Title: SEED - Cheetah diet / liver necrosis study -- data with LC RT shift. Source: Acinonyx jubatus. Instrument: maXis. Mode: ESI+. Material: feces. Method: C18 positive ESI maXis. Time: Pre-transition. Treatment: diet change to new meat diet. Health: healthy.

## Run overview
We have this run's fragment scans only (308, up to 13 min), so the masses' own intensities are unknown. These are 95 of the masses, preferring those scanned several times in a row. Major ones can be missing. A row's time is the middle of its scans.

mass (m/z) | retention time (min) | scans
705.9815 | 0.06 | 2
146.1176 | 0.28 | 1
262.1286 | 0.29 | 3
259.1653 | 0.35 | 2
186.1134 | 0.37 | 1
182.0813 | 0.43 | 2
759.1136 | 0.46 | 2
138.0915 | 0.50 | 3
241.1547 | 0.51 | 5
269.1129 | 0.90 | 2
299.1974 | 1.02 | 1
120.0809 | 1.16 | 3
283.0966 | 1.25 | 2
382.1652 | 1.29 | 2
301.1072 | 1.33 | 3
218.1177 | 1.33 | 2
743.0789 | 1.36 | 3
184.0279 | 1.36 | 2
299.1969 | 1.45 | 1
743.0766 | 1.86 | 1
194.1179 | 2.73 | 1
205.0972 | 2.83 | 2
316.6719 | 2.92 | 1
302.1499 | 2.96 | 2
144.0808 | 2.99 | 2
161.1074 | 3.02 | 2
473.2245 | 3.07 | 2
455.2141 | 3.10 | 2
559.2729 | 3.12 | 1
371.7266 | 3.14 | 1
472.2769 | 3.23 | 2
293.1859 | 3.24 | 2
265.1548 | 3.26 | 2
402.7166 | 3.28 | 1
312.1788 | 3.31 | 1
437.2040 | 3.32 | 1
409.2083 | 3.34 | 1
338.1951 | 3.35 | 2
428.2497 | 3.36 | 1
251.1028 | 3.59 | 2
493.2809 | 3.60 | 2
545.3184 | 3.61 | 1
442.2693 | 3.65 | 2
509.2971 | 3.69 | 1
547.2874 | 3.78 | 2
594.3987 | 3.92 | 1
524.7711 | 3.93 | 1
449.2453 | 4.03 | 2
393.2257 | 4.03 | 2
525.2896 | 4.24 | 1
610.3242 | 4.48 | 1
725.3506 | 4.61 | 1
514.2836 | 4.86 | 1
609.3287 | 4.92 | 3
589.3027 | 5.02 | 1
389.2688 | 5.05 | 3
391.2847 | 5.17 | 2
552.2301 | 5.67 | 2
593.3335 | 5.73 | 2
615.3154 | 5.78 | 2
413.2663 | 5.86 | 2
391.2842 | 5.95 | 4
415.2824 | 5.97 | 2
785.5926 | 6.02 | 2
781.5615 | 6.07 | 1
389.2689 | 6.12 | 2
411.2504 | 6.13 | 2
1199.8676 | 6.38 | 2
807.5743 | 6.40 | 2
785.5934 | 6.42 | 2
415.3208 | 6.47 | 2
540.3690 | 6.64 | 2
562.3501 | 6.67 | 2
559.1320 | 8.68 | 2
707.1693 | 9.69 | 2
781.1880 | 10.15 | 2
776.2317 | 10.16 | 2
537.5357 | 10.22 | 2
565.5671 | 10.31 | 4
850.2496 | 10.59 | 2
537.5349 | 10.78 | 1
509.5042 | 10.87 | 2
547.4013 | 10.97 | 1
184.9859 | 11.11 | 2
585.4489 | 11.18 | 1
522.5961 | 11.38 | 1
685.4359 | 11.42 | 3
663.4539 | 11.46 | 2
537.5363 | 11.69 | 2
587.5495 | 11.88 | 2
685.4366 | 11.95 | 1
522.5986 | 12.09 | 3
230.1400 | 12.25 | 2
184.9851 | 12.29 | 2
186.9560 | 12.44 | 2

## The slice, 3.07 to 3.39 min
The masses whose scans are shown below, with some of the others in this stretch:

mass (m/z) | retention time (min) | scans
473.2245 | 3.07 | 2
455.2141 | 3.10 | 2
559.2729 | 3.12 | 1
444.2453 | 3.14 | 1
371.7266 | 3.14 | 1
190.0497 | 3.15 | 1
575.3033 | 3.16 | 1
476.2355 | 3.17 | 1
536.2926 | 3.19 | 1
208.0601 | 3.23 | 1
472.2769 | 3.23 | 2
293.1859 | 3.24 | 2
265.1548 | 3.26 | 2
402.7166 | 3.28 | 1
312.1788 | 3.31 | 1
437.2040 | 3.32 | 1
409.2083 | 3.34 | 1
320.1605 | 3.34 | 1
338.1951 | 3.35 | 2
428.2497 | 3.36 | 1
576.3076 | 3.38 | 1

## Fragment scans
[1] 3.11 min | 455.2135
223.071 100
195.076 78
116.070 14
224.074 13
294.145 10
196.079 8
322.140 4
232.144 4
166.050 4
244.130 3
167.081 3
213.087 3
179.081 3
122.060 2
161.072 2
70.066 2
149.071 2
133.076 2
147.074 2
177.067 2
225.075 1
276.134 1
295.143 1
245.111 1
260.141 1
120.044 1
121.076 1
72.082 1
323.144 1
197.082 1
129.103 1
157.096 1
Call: Tentative composition C20H31N4O8+. Another ion of the same compound would help confirm this. Estimated probability 0.62.
Fragment ions:
- 294.145: C14H20N3O4+
- 223.071: C10H11N2O4+
- 195.076: C9H11N2O3+
- 116.070: C5H10NO2+

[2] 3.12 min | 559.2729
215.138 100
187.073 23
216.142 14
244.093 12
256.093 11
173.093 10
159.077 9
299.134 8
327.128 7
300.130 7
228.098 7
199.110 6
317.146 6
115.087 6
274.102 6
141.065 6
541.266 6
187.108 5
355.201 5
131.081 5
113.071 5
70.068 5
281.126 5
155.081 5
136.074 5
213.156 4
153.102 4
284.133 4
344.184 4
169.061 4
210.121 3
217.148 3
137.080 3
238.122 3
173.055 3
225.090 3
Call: Ion C23H39N6O10+, likely [M+H]+ of C23H38N6O10; structure open. Estimated probability 0.86. Likely class: Polypeptides.
Fragment ions:
- 355.201: C21H27N2O3+
- 327.128: C12H23O10+
- 317.146: C12H21N4O6+
- 299.134: C11H23O9+
- 256.093: C10H14N3O5+
- 244.093: C9H14N3O5+
- 228.098: C9H14N3O4+
- 187.108: C8H15N2O3+
- 187.073: C8H7N6+
- 173.093: C7H13N2O3+
- 159.077: C6H11N2O3+
- 155.081: C7H11N2O2+
- 141.065: C6H9N2O2+
- 131.081: C5H11N2O2+
- 115.087: C5H11N2O+
- 113.071: C5H9N2O+

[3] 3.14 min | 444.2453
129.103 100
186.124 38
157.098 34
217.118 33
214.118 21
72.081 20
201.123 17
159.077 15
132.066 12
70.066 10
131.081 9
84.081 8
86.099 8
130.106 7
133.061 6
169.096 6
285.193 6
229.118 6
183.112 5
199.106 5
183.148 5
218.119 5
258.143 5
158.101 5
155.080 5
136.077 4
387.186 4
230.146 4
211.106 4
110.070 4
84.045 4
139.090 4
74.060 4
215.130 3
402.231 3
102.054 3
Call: Ion C19H34N5O7+, likely [M+H]+ of C19H33N5O7; structure open. Estimated probability 0.83.
Fragment ions:
- 285.193: C13H25N4O3+
- 229.118: C10H17N2O4+
- 217.118: C9H17N2O4+
- 214.118: C9H16N3O3+
- 201.123: C9H17N2O3+
- 186.124: C8H16N3O2+
- 159.077: C6H11N2O3+
- 157.098: C7H13N2O2+
- 133.061: C4H9N2O3+
- 132.066: C5H10NO3+
- 131.081: C5H11N2O2+
- 129.103: C6H13N2O+
- 84.081: C5H10N+
- 72.081: C4H10N+

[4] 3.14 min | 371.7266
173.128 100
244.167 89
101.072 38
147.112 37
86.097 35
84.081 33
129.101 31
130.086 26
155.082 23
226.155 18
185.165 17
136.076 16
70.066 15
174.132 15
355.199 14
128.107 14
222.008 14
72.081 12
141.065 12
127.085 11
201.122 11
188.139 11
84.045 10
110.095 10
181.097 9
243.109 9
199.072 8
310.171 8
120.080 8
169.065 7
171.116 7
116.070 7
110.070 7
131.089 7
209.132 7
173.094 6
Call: Low-mass fragments fit 136.076 C8H10NO+, 130.086 C6H12NO2+, 128.107 C7H14NO+, 120.080 C8H10N+, 116.070 C5H10NO2+, 86.097 C5H12N+, 84.081 C5H10N+, 72.081 C4H10N+. Possible markers: 136.076 (tyrosine immonium), 86.097 (leucine or isoleucine immonium), 84.081 (lysine or pipecolate immonium). Formula: undetermined. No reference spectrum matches.

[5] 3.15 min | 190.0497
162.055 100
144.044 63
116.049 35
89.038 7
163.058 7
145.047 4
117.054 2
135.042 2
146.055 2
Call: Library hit: Kynurenic acid; C10H7NO3; [M+H]+; OC(=O)c1cc(O)c2ccccc2n1. Alternative with the same formula: 1-oxo-1,2-dihydroisoquinoline-3-carboxylic acid (O=C(O)c1cc2ccccc2c(=O)[nH]1).
Fragment ions:
- 162.055: C9H8NO2+ (CO lost)
- 144.044: C9H6NO+ (CH2O2 lost)
- 116.049: C8H6N+ (C2H2O3 lost)
- 89.038: C7H5+

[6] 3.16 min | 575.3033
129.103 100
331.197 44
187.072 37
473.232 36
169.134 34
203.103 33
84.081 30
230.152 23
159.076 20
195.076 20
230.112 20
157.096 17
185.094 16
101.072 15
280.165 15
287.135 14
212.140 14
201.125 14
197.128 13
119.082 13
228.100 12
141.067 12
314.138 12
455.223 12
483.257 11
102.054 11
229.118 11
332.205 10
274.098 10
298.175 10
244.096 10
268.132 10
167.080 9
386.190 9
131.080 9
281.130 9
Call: Ion C24H43N6O10+, likely [M+H]+ of C24H42N6O10; structure open. Estimated probability 0.93. Likely class: Carboxylic acids and derivatives. A better scan would help confirm this.
Fragment ions:
- 483.257: C21H35N6O7+ (C3H8O3 lost)
- 331.197: C14H27N4O5+
- 314.138: C16H18N4O3+•
- 298.175: C12H22N6O3+•
- 281.130: C17H17N2O2+
- 280.165: C14H22N3O3+
- 274.098: C17H12N3O+
- 230.112: C7H14N6O3+•
- 229.118: C10H17N2O4+
- 228.100: C11H16O5+•
- 212.140: C10H18N3O2+
- 203.103: C8H15N2O4+
- 201.125: C9H17N2O3+
- 197.128: C10H17N2O2+
- 195.076: C9H11N2O3+
- 185.094: C11H11N3+•
- 169.134: C9H17N2O+
- 159.076: C6H11N2O3+
- 129.103: C6H13N2O+
- 119.082: C4H11N2O2+
- 102.054: C4H8NO2+
- 101.072: C4H9N2O+
- 84.081: C5H10N+

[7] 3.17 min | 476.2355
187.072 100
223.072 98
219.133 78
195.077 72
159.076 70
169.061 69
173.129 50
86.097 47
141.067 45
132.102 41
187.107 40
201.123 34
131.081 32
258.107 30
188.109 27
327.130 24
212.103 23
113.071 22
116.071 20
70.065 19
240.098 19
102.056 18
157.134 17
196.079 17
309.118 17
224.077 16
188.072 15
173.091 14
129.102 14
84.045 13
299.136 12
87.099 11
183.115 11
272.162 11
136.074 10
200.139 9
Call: Ion C19H34N5O9+, likely [M+H]+ of C19H33N5O9; structure open. Estimated probability 0.95. Likely class: Carboxylic acids and derivatives.
Fragment ions:
- 327.130: C13H19N4O6+
- 309.118: C12H21O9+
- 299.136: C14H21NO6+•
- 240.098: C10H14N3O4+
- 223.072: C10H11N2O4+
- 212.103: C9H14N3O3+
- 201.123: C9H17N2O3+
- 200.139: C9H18N3O2+
- 195.077: C9H11N2O3+
- 187.107: C8H15N2O3+
- 187.072: C7H11N2O4+
- 173.129: C8H17N2O2+
- 169.061: C7H9N2O3+
- 159.076: C6H11N2O3+
- 157.134: C8H17N2O+
- 132.102: C6H14NO2+
- 129.102: C6H13N2O+
- 116.071: C5H10NO2+
- 113.071: C5H9N2O+
- 102.056: C4H8NO2+
- 86.097: C5H12N+
- 84.045: C4H6NO+
- 70.065: C4H8N+

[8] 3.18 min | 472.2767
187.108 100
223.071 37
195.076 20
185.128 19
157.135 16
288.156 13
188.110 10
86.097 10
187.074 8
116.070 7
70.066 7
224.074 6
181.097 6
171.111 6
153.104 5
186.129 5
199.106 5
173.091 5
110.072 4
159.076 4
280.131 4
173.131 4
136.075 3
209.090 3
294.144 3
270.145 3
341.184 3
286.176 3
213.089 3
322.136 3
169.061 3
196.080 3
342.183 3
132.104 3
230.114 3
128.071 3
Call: Ion C21H38N5O7+, likely [M+H]+ of C21H37N5O7; structure open. A better scan would help confirm this. Estimated probability 0.88.
Fragment ions:
- 288.156: C12H22N3O5+
- 223.071: C10H11N2O4+
- 195.076: C9H11N2O3+
- 187.108: C8H15N2O3+
- 185.128: C9H17N2O2+
- 181.097: C9H13N2O2+
- 159.076: C6H11N2O3+
- 116.070: C5H10NO2+
- 86.097: C5H12N+
- 70.066: C4H8N+

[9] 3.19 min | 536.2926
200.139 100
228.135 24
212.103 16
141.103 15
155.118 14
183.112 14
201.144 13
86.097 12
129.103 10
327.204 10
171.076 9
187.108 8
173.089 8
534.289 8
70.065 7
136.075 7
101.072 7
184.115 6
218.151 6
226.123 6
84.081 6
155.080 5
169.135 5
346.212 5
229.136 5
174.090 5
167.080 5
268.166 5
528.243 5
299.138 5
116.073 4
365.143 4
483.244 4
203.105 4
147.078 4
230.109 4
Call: Low-mass fragments fit 171.076 C7H11N2O3+, 155.118 C8H15N2O+, 84.081 C5H10N+, 70.065 C4H8N+. Formula: undetermined. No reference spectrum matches.

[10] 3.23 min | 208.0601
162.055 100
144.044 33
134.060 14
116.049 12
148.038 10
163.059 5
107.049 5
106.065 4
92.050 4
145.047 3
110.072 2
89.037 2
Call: Ion C10H10NO4+, likely [M+H]+ of C10H9NO4; structure open. Estimated probability 1.00. Likely class: Indoles and derivatives.
Fragment ions:
- 162.055: C9H8NO2+ (CH2O2 lost)
- 144.044: C9H6NO+ (CH2O2 + H2O lost)
- 134.060: C8H8NO+ (C2H2O3 lost)
- 116.049: C8H6N+ (C2H4O4 lost)
- 107.049: C7H7O+
Structure candidates for C10H9NO4 [M+H]+, most likely first:
- 2-(7-hydroxy-2-oxo-1,3-dihydroindol-3-yl)acetic acid, O=C(O)CC1C(=O)Nc2c(O)cccc21: 14%
- 2-(6-hydroxy-2-oxo-1,3-dihydroindol-3-yl)acetic acid, O=C(O)CC1C(=O)Nc2cc(O)ccc21: 5%
- 2-(5-hydroxy-2-oxo-1,3-dihydroindol-3-yl)acetic acid, O=C(O)CC1C(=O)Nc2ccc(O)cc21 (in silico): 3%
- other: 78%

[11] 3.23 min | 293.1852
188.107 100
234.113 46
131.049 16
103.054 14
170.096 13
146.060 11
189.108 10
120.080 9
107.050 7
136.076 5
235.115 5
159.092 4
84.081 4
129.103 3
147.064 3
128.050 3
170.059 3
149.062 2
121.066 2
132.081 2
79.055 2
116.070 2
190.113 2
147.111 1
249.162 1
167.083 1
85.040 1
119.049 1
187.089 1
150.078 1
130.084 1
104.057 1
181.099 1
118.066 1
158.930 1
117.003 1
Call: Ion C16H25N2O3+, likely [M]+ of C16H25N2O3; structure open. Estimated probability 0.96.
Fragment ions:
- 234.113: C13H16NO3+ (C3H9N lost)
- 188.107: C12H14NO+
- 159.092: C10H11N2+
- 146.060: C9H8NO+
- 136.076: C8H10NO+
- 131.049: C9H7O+
- 120.080: C8H10N+
- 107.050: C7H7O+
- 103.054: C8H7+
Structure candidates for C16H25N2O3 [M]+, most likely first:
- C[N+](C)(C)CCCC(=O)NC(Cc1ccccc1)C(=O)O (in silico): 22%
- other: 78%

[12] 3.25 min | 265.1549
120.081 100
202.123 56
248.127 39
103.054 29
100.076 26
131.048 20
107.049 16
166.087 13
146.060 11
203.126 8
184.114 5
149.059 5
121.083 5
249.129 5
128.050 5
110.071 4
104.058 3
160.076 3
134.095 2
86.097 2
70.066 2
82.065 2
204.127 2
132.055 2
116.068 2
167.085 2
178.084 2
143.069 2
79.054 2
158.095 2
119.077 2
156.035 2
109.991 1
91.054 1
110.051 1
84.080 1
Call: Likely 2-(5-aminopentanoylamino)-3-phenylpropanoic acid, NCCCCC(=O)NC(Cc1ccccc1)C(=O)O (C14H20N2O3, [M+H]+). Estimated probability 0.73. Likely class: Carboxylic acids and derivatives.
Fragment ions:
- 248.127: C14H18NO3+ (NH3 lost)
- 202.123: C13H16NO+ (CH5NO2 lost)
- 166.087: C9H12NO2+ (*NC(Cc1ccccc1)C(=O)O)
- 149.059: C9H9O2+ (*C(Cc1ccccc1)C(=O)O)
- 146.060: C9H8NO+
- 131.048: C9H7O+
- 128.050: C9H6N+
- 120.081: C8H10N+ phenylalanine immonium
- 107.049: C7H7O+
- 103.054: C8H7+
- 100.076: C5H10NO+ (*C(=O)CCCCN)
Structure candidates for C14H20N2O3 [M+H]+, most likely first:
- 2-(5-aminopentanoylamino)-3-phenylpropanoic acid, NCCCCC(=O)NC(Cc1ccccc1)C(=O)O: 73%
- other: 27%

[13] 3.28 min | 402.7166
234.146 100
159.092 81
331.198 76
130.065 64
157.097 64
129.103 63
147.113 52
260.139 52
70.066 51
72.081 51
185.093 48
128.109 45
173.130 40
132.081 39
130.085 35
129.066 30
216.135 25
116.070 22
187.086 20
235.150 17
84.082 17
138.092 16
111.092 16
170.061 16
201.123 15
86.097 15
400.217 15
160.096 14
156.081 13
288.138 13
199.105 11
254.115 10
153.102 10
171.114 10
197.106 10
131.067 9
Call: Low-mass fragments fit 171.114 C8H15N2O2+, 159.092 C10H11N2+, 157.097 C7H13N2O2+, 156.081 C11H10N+, 147.113 C6H15N2O2+, 132.081 C9H10N+, 130.065 C9H8N+, 129.066 C5H9N2O2+, 116.070 C5H10NO2+, 111.092 C6H11N2+, 70.066 C4H8N+. Possible markers: 159.092 (tryptophan immonium), 130.065 (indole methylene), 70.066 (proline immonium). Formula: undetermined. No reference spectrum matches.

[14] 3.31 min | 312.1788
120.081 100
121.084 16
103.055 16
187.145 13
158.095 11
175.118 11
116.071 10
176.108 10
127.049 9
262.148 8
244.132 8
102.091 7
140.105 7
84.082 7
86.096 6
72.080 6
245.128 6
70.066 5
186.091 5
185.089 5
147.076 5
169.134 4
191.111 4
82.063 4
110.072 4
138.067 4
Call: Low-mass fragments fit 120.081 C8H10N+, 116.071 C5H10NO2+, 70.066 C4H8N+. Possible markers: 120.081 (phenylalanine immonium). Formula: undetermined. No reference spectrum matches.

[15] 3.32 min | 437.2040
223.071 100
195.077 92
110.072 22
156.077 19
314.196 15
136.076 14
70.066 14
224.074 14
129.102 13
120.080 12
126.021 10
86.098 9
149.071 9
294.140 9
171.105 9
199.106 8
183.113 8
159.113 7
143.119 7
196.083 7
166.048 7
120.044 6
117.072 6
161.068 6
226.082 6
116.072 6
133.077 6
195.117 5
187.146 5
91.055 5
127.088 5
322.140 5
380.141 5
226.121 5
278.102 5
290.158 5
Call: Tentative composition C20H29N4O7+. A better scan would help confirm this. Estimated probability 0.53.
Fragment ions:
- 322.140: C15H20N3O5+
- 278.102: C14H16NO5+
- 226.082: C9H12N3O4+
- 223.071: C10H11N2O4+
- 195.117: C15H15+
- 195.077: C9H11N2O3+
- 183.113: C9H15N2O2+
- 161.068: C4H9N4O3+
- 159.113: C7H15N2O2+
- 156.077: C6H10N3O2+
- 149.071: C8H9N2O+
- 143.119: C7H15N2O+
- 136.076: C8H10NO+
- 133.077: C8H9N2+
- 129.102: C6H13N2O+
- 127.088: C6H11N2O+
- 120.080: C8H10N+
- 120.044: C7H6NO+
- 110.072: C5H8N3+
- 91.055: C7H7+
- 70.066: C4H8N+

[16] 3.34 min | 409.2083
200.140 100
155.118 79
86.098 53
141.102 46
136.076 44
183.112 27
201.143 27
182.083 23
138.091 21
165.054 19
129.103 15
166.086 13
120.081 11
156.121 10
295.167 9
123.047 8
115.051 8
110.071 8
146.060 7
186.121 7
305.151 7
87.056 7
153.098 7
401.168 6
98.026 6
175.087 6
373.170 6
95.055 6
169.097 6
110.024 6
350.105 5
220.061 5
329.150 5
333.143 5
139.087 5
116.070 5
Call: [M+H]+ of C19H28N4O6; a weak lead is Asn-Leu-Tyr, CC(C)CC(NC(=O)C(N)CC(N)=O)C(=O)NC(Cc1ccc(O)cc1)C(=O)O or something close to it. Estimated probability 0.52. Likely class: Polypeptides.
Fragment ions:
- 329.150: C18H21N2O4+
- 305.151: C16H21N2O4+
- 220.061: C11H10NO4+
- 200.140: C9H18N3O2+
- 182.083: C12H10N2+•
- 175.087: C10H11N2O+
- 169.097: C8H13N2O2+
- 166.086: C9H12NO2+
- 165.054: C7H7N3O2+•
- 155.118: C8H15N2O+
- 146.060: C9H8NO+
- 141.102: C7H13N2O+
- 139.087: C7H11N2O+
- 138.091: C8H12NO+
- 136.076: C8H10NO+
- 129.103: C6H13N2O+
- 120.081: C8H10N+
- 116.070: C5H10NO2+
- 115.051: C4H7N2O2+
- 110.071: C5H8N3+
- 110.024: C5H4NO2+
- 87.056: C3H7N2O+
Structure candidates for C19H28N4O6 [M+H]+, most likely first:
- Asn-Leu-Tyr, CC(C)CC(NC(=O)C(N)CC(N)=O)C(=O)NC(Cc1ccc(O)cc1)C(=O)O: 42%
- Asn-Ile-Tyr, CCC(C)C(NC(=O)C(N)CC(N)=O)C(=O)NC(Cc1ccc(O)cc1)C(=O)O: 10%
- other: 48%

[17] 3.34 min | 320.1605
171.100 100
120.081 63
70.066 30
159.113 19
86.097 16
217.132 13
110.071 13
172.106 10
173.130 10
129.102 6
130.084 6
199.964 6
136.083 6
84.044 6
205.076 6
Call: [M+H]+ of C16H21N3O4; a weak lead is Pro-Phe-Gly, O=C(O)CNC(=O)C(Cc1ccccc1)NC(=O)C1CCCN1 or something close to it. A better scan would help confirm this. Estimated probability 0.70.
Fragment ions:
- 205.076: C14H9N2+
- 173.130: C8H17N2O2+
- 159.113: C7H15N2O2+
- 129.102: C6H13N2O+
- 120.081: C8H10N+
- 110.071: C5H8N3+
- 86.097: C5H12N+
- 84.044: C4H6NO+
- 70.066: C4H8N+

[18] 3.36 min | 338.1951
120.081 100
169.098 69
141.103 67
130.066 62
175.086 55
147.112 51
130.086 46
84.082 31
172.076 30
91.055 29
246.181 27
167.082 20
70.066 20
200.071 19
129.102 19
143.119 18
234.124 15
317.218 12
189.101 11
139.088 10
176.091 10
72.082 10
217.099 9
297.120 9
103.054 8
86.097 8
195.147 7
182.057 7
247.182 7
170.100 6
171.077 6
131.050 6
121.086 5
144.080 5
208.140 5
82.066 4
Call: Low-mass fragments fit 141.103 C7H13N2O+, 130.086 C6H12NO2+, 130.066 C9H8N+, 129.102 C6H13N2O+, 120.081 C8H10N+, 91.055 C7H7+, 86.097 C5H12N+, 70.066 C4H8N+. Possible markers: 130.066 (indole methylene), 120.081 (phenylalanine immonium), 91.055 (benzyl or tropylium). Formula: undetermined. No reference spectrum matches.

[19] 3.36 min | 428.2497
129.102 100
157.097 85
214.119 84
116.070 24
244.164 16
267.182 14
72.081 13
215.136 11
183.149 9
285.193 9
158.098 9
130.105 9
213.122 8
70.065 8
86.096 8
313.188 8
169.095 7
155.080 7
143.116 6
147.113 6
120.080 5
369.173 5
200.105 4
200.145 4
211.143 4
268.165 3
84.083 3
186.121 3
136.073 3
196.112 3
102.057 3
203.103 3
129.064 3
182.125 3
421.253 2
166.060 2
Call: [M+H]+ of C19H33N5O6; a weak lead is CC(C)C(NC(=O)CN)C(=O)NCC(=O)NC(C(=O)N1CCCC1C(=O)O)C(C)C or something close to it. Estimated probability 0.59. Likely class: Polypeptides.
Fragment ions:
- 313.188: C14H25N4O4+
- 285.193: C13H25N4O3+
- 267.182: C13H23N4O2+
- 214.119: C9H16N3O3+
- 183.149: C10H19N2O+
- 157.097: C7H13N2O2+
- 147.113: C6H15N2O2+
- 129.102: C6H13N2O+
- 120.080: C8H10N+
- 116.070: C5H10NO2+
- 86.096: C5H12N+
- 72.081: C4H10N+
- 70.065: C4H8N+

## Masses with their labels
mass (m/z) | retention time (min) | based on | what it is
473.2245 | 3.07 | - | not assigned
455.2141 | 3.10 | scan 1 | tentatively C20H31N4O8+
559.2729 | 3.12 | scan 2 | probably C23H38N6O10 [M+H]+
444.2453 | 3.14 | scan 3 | probably C19H33N5O7 [M+H]+
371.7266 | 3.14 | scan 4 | not assigned
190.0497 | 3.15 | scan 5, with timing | putatively Kynurenic acid or an isomer, C10H7NO3 [M+H]+, though it may just be [M+H-H2O]+ of the molecule that gives 208.0601 (C10H9NO4)
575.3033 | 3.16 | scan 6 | probably C24H42N6O10 [M+H]+
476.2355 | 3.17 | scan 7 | probably C19H33N5O9 [M+H]+
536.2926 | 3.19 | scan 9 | not assigned
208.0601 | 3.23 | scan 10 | probably C10H9NO4 [M+H]+
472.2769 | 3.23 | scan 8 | probably C21H37N5O7 [M+H]+
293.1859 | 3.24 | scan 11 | probably C16H25N2O3 [M]+
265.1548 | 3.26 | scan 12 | likely 2-(5-aminopentanoylamino)-3-phenylpropanoic acid, C14H20N2O3 [M+H]+
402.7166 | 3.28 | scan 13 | not assigned
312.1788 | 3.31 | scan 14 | not assigned
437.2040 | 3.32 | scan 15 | tentatively C20H29N4O7+
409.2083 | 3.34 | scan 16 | tentatively Asn-Leu-Tyr or an isomer, C19H28N4O6 [M+H]+
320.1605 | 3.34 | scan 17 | tentatively Pro-Phe-Gly or an isomer, C16H21N3O4 [M+H]+
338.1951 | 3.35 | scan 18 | not assigned
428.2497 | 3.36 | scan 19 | tentatively CC(C)C(NC(=O)CN)C(=O)NCC(=O)NC(C(=O)N1CCCC1C(=O)O)C(C)C or an isomer, C19H33N5O6 [M+H]+
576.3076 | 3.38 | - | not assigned